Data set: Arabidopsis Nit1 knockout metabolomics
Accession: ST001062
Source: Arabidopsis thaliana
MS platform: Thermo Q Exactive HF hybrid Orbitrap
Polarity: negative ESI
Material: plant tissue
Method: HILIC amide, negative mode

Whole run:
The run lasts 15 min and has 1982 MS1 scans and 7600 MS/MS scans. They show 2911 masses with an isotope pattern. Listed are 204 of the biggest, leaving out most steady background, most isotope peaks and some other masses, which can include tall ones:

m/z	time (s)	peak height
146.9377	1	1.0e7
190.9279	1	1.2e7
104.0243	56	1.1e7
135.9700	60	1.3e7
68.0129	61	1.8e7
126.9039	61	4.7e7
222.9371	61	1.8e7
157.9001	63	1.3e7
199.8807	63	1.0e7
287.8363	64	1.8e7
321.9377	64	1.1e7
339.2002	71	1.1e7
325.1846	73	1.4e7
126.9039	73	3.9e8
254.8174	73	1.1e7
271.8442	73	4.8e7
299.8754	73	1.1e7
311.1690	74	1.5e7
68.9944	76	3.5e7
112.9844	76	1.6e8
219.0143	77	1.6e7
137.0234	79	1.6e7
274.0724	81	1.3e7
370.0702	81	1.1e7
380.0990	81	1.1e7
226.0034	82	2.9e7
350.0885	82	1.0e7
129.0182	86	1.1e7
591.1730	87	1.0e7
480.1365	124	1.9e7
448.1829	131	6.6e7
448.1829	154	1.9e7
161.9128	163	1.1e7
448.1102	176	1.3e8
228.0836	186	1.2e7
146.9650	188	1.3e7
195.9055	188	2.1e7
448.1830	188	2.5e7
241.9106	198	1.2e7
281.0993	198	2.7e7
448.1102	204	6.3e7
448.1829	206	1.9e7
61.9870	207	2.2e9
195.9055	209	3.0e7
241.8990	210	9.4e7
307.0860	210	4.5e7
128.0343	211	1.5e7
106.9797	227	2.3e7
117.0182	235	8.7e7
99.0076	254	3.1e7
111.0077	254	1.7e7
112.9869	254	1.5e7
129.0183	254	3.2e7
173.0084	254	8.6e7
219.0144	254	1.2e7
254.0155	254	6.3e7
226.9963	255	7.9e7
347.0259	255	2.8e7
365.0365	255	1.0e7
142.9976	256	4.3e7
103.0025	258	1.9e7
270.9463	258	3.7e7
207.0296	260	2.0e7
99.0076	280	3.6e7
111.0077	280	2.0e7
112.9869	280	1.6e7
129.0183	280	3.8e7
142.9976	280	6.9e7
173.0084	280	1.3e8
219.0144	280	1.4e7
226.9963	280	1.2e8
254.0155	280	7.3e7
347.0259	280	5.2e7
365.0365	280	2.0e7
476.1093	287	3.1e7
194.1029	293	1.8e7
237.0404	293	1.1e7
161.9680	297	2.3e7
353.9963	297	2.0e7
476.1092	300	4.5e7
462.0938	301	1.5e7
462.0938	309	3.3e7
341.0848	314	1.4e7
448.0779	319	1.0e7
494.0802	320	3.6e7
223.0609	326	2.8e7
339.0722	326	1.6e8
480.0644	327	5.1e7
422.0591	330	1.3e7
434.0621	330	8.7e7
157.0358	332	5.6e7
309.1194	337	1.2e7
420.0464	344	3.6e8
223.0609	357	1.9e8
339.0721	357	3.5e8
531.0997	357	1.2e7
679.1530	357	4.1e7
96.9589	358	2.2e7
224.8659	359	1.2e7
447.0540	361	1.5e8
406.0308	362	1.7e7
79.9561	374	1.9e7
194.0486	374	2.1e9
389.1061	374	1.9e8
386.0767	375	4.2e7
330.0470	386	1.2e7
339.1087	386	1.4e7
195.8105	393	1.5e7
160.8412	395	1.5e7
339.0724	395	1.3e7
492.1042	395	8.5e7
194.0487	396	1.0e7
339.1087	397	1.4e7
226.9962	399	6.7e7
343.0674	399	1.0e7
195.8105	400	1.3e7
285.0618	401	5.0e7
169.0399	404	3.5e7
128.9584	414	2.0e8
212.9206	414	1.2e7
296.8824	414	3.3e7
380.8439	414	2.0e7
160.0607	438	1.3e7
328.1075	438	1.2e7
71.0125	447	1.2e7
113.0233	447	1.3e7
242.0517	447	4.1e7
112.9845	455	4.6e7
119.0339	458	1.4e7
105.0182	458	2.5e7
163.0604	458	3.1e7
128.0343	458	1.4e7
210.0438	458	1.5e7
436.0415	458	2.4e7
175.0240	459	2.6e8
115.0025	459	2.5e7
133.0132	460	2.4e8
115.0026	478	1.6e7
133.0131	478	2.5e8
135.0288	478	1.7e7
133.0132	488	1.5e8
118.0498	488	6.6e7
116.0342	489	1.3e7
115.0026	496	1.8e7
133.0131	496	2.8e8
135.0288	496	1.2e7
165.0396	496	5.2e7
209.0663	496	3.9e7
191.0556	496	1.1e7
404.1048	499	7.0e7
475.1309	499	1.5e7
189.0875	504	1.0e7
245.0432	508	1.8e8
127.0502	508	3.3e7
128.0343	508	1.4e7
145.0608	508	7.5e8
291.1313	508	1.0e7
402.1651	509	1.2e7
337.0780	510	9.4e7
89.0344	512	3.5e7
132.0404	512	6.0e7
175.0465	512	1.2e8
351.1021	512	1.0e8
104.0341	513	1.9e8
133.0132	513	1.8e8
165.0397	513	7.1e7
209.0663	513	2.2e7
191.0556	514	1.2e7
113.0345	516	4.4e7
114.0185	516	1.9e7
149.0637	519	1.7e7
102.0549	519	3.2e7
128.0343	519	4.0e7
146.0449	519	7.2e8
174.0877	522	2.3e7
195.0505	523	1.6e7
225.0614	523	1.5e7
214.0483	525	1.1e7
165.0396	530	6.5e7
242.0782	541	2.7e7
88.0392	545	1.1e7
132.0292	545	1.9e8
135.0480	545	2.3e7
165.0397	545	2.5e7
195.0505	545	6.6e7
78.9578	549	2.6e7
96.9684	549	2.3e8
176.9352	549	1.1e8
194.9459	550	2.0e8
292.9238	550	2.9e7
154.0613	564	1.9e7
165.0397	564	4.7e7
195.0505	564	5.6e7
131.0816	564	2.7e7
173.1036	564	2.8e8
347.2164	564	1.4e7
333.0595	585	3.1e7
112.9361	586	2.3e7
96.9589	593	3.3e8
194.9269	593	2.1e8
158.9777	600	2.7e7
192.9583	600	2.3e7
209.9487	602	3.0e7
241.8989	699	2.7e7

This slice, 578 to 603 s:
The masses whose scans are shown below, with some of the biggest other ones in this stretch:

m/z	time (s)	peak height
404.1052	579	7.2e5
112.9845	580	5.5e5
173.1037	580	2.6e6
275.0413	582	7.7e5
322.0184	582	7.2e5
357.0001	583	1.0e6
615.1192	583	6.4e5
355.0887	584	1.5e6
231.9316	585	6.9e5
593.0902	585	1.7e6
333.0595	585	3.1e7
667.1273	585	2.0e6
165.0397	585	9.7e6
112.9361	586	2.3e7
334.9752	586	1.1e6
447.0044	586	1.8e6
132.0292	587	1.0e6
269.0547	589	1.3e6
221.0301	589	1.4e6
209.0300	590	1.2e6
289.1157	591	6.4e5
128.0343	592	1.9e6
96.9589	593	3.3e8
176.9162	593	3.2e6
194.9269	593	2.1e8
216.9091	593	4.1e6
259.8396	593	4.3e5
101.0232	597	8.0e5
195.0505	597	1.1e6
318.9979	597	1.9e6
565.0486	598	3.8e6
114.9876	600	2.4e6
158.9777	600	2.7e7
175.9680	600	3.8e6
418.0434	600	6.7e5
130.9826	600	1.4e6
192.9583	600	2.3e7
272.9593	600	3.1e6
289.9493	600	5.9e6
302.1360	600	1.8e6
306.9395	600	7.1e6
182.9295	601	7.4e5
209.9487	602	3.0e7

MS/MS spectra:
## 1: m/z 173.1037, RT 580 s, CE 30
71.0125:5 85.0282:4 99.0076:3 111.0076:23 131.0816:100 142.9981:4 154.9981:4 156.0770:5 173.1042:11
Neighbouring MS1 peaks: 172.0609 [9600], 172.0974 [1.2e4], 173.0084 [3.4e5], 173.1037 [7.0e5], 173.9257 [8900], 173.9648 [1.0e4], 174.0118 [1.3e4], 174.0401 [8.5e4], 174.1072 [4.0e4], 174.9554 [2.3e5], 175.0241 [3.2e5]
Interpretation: Tentatively Arginine, NC(N)=NCCCC(N)C(=O)O (C6H14N4O2, [M-H]-). Likely class: Carboxylic acids and derivatives.
Ranked candidates for C6H14N4O2 [M-H]-:
  66% Arginine, NC(N)=NCCCC(N)C(=O)O
  34% not listed
Peak assignments:
  m/z 71.0125 C3H3O2-
  m/z 85.0282 C4H5O2-
  m/z 131.0816 C5H11N2O2-
  m/z 156.0770 C6H10N3O2-
  m/z 173.1042 precursor

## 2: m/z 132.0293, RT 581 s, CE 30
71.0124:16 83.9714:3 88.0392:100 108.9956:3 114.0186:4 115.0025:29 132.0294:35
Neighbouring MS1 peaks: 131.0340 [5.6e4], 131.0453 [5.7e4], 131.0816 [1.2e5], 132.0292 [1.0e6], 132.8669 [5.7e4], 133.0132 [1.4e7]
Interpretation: Tentatively Aspartic acid, NC(CC(=O)O)C(=O)O (C4H7NO4, [M-H]-). Likely class: Carboxylic acids and derivatives.
Ranked candidates for C4H7NO4 [M-H]-:
  55% Aspartic acid, NC(CC(=O)O)C(=O)O
  45% not listed
Peak assignments:
  m/z 71.0124 C3H3O2-
  m/z 88.0392 C3H6NO2-
  m/z 114.0186 C4H4NO3-
  m/z 115.0025 C4H3O4-
  m/z 132.0294 precursor

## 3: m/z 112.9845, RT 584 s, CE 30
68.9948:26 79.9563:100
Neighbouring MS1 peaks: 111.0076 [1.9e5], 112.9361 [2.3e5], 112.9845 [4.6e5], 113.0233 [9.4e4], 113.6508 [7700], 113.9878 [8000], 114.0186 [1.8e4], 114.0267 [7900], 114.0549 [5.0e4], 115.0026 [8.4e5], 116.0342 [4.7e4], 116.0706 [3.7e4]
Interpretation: Composition C2F3O2-; not identified further. A better scan would help confirm this.

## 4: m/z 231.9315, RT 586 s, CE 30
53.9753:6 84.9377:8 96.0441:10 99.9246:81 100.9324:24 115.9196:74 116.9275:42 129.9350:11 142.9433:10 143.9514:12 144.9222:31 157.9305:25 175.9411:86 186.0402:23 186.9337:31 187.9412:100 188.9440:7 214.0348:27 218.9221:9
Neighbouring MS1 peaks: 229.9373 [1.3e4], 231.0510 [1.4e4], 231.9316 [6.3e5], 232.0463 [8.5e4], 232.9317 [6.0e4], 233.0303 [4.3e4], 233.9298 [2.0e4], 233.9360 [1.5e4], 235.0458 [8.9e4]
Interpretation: Reads as inorganic or metal-containing ion.

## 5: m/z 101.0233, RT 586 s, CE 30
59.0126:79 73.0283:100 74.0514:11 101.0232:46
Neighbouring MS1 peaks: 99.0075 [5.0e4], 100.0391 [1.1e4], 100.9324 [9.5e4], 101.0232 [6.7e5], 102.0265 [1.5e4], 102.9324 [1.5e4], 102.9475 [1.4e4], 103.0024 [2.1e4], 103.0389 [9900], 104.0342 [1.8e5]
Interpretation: Tentative composition C4H5O3-. A better scan would help confirm this.
Peak assignments:
  m/z 59.0126 C2H3O2-
  m/z 73.0283 C3H5O2-
  m/z 101.0232 precursor

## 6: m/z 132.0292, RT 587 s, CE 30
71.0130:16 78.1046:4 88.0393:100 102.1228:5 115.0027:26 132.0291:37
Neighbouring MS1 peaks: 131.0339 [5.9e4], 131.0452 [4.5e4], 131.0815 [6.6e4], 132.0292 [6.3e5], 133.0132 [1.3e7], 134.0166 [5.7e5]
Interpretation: Tentatively Aspartic acid, NC(CC(=O)O)C(=O)O (C4H7NO4, [M-H]-). Likely class: Carboxylic acids and derivatives.
Ranked candidates for C4H7NO4 [M-H]-:
  55% Aspartic acid, NC(CC(=O)O)C(=O)O
  45% not listed
Peak assignments:
  m/z 71.0130 C3H3O2-
  m/z 88.0393 C3H6NO2-
  m/z 115.0027 C4H3O4-
  m/z 132.0291 precursor

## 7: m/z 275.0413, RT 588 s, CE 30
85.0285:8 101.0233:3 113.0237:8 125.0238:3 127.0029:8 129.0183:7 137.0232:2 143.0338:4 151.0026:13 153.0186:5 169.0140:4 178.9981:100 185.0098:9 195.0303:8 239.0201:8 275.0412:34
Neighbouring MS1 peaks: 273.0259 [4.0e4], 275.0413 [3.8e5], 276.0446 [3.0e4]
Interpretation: Tentative composition C10H11O9-.
Peak assignments:
  m/z 85.0285 C4H5O2-
  m/z 113.0237 C5H5O3-
  m/z 127.0029 C5H3O4-
  m/z 129.0183 C5H5O4-
  m/z 153.0186 C7H5O4-
  m/z 169.0140 C7H5O5-
  m/z 275.0412 precursor

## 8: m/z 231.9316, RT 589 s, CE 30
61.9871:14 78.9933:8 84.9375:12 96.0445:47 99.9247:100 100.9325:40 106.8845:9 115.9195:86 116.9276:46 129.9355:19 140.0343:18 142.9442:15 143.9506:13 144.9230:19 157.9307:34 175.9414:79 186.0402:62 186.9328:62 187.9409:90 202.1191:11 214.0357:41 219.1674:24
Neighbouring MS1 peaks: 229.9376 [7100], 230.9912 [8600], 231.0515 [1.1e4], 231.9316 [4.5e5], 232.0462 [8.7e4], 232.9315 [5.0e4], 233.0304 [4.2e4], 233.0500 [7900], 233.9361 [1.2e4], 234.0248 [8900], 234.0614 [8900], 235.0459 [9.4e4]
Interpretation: Reads as inorganic or metal-containing ion.

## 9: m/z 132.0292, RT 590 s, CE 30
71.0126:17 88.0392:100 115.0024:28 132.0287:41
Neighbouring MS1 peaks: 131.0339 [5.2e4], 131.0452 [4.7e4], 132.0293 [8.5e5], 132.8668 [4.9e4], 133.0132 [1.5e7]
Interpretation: Tentatively Aspartic acid, NC(CC(=O)O)C(=O)O (C4H7NO4, [M-H]-). Likely class: Carboxylic acids and derivatives.
Ranked candidates for C4H7NO4 [M-H]-:
  55% Aspartic acid, NC(CC(=O)O)C(=O)O
  45% not listed
Peak assignments:
  m/z 71.0126 C3H3O2-
  m/z 88.0392 C3H6NO2-
  m/z 115.0024 C4H3O4-
  m/z 132.0287 precursor

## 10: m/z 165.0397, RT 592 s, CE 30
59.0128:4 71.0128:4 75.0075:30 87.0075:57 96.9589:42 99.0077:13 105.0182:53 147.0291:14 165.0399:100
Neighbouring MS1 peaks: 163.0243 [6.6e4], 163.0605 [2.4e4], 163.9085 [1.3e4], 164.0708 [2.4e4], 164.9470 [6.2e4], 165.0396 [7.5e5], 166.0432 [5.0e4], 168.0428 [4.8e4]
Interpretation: Tentative composition C5H9O6-.
Peak assignments:
  m/z 59.0128 C2H3O2-
  m/z 71.0128 C3H3O2-
  m/z 75.0075 C2H3O3-
  m/z 87.0075 C3H3O3-
  m/z 99.0077 C4H3O3-
  m/z 105.0182 C3H5O4-
  m/z 147.0291 C5H7O5-
  m/z 165.0399 precursor

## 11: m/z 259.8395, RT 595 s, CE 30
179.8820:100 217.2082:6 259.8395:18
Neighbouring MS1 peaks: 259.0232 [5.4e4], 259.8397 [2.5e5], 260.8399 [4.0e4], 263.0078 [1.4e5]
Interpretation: Reads as inorganic or metal-containing ion.

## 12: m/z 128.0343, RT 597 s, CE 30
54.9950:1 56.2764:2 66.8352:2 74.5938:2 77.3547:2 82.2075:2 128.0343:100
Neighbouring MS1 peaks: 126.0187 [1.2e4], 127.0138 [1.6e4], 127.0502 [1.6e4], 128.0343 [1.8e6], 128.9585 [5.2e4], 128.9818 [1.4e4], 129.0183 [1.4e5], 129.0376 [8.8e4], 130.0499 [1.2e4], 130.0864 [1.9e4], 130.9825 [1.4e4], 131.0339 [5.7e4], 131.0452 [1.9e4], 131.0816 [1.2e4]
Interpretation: Tentative composition C5H6NO3-. A better scan would help confirm this.

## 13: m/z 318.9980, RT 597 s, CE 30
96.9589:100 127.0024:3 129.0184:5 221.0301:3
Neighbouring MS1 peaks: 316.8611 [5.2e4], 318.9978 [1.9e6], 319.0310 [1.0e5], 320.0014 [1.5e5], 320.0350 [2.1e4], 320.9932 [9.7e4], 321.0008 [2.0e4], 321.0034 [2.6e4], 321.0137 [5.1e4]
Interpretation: Ion C7H11O12S-, likely [M-H]- of C7H12O12S; structure open. Likely class: Organooxygen compounds.
Ranked candidates for C7H12O12S [M-H]-:
  9% O=C(O)C(O)C(O)C(O)C(OS(=O)(=O)O)C(O)C(=O)O (in silico)
  6% O=C(O)C(O)C(O)C(OS(=O)(=O)O)C(O)C(O)C(=O)O (in silico)
  85% not listed
Peak assignments:
  m/z 96.9589 HO4S-
  m/z 129.0184 C5H5O4-

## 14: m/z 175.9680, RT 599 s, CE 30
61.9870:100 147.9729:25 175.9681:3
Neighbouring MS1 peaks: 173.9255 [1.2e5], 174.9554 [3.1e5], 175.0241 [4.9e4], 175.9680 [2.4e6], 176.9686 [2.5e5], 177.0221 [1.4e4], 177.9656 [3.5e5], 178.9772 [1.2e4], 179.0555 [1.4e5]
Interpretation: Reads as inorganic or metal-containing ion.

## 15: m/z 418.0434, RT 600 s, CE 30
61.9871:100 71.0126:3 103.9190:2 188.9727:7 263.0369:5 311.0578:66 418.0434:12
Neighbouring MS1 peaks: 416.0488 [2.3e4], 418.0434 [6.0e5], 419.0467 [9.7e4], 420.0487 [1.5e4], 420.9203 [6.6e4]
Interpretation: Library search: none. Candidate ion formulas, none certain: C15H16NO11S- 0.35; C10H18N3O11P2- 0.12; C17H13N3O8P- 0.10.

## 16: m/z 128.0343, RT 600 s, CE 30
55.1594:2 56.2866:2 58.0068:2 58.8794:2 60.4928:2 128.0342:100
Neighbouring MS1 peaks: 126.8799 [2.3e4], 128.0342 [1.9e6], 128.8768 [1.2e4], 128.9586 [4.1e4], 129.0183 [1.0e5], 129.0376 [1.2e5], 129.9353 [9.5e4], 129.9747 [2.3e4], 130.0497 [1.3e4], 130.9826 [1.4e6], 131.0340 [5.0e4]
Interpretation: Tentative composition C5H6NO3-. A better scan would help confirm this.

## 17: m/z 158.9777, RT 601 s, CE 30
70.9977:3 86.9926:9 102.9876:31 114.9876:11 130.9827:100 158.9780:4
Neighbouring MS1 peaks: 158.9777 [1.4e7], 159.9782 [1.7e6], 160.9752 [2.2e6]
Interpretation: Probably not a sample metabolite as such: magnesium adduct ion, MgC3H3O6-.

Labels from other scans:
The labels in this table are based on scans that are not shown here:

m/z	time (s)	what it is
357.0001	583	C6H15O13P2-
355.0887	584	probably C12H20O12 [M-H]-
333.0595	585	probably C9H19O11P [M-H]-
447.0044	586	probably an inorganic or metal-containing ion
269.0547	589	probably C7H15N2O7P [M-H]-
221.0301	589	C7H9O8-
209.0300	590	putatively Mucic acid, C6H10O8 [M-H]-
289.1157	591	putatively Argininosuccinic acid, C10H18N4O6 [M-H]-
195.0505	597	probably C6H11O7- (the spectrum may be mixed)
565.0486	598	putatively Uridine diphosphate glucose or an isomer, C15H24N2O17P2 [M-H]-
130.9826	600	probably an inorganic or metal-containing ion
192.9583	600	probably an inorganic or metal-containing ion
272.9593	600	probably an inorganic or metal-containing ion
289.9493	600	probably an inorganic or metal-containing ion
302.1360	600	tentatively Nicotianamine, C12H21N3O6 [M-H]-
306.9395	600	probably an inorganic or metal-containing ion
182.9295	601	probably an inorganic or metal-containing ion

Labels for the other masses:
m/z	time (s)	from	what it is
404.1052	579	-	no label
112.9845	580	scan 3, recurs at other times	probably C2F3O2- (perhaps background, or a peak's tail)
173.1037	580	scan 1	tentatively Arginine, C6H14N4O2 [M-H]-
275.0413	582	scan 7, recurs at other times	tentatively C10H11O9- (perhaps background, or a peak's tail)
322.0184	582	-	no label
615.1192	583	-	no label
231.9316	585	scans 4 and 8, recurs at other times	probably an inorganic or metal-containing ion (perhaps background, or a peak's tail)
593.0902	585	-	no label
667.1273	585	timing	probably [2M-H]- of the molecule that gives 333.0595 (C9H19O11P)
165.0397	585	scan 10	tentatively C5H9O6-
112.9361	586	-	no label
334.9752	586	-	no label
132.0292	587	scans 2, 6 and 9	tentatively Aspartic acid, C4H7NO4 [M-H]-
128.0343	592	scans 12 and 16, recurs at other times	tentatively C5H6NO3- (perhaps background, or a peak's tail)
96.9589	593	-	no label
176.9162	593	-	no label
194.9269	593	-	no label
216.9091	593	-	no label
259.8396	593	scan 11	probably an inorganic or metal-containing ion
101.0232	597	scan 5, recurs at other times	tentatively C4H5O3- (perhaps background, or a peak's tail)
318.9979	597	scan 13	probably C7H12O12S [M-H]-
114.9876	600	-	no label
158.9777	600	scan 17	probably a magnesium adduct ion
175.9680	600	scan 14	probably an inorganic or metal-containing ion
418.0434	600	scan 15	no label
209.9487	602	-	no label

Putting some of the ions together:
- At 585 s, 2 masses probably come from one molecule, C9H19O11P: 333.0595 [M-H]- and 667.1273 [2M-H]-.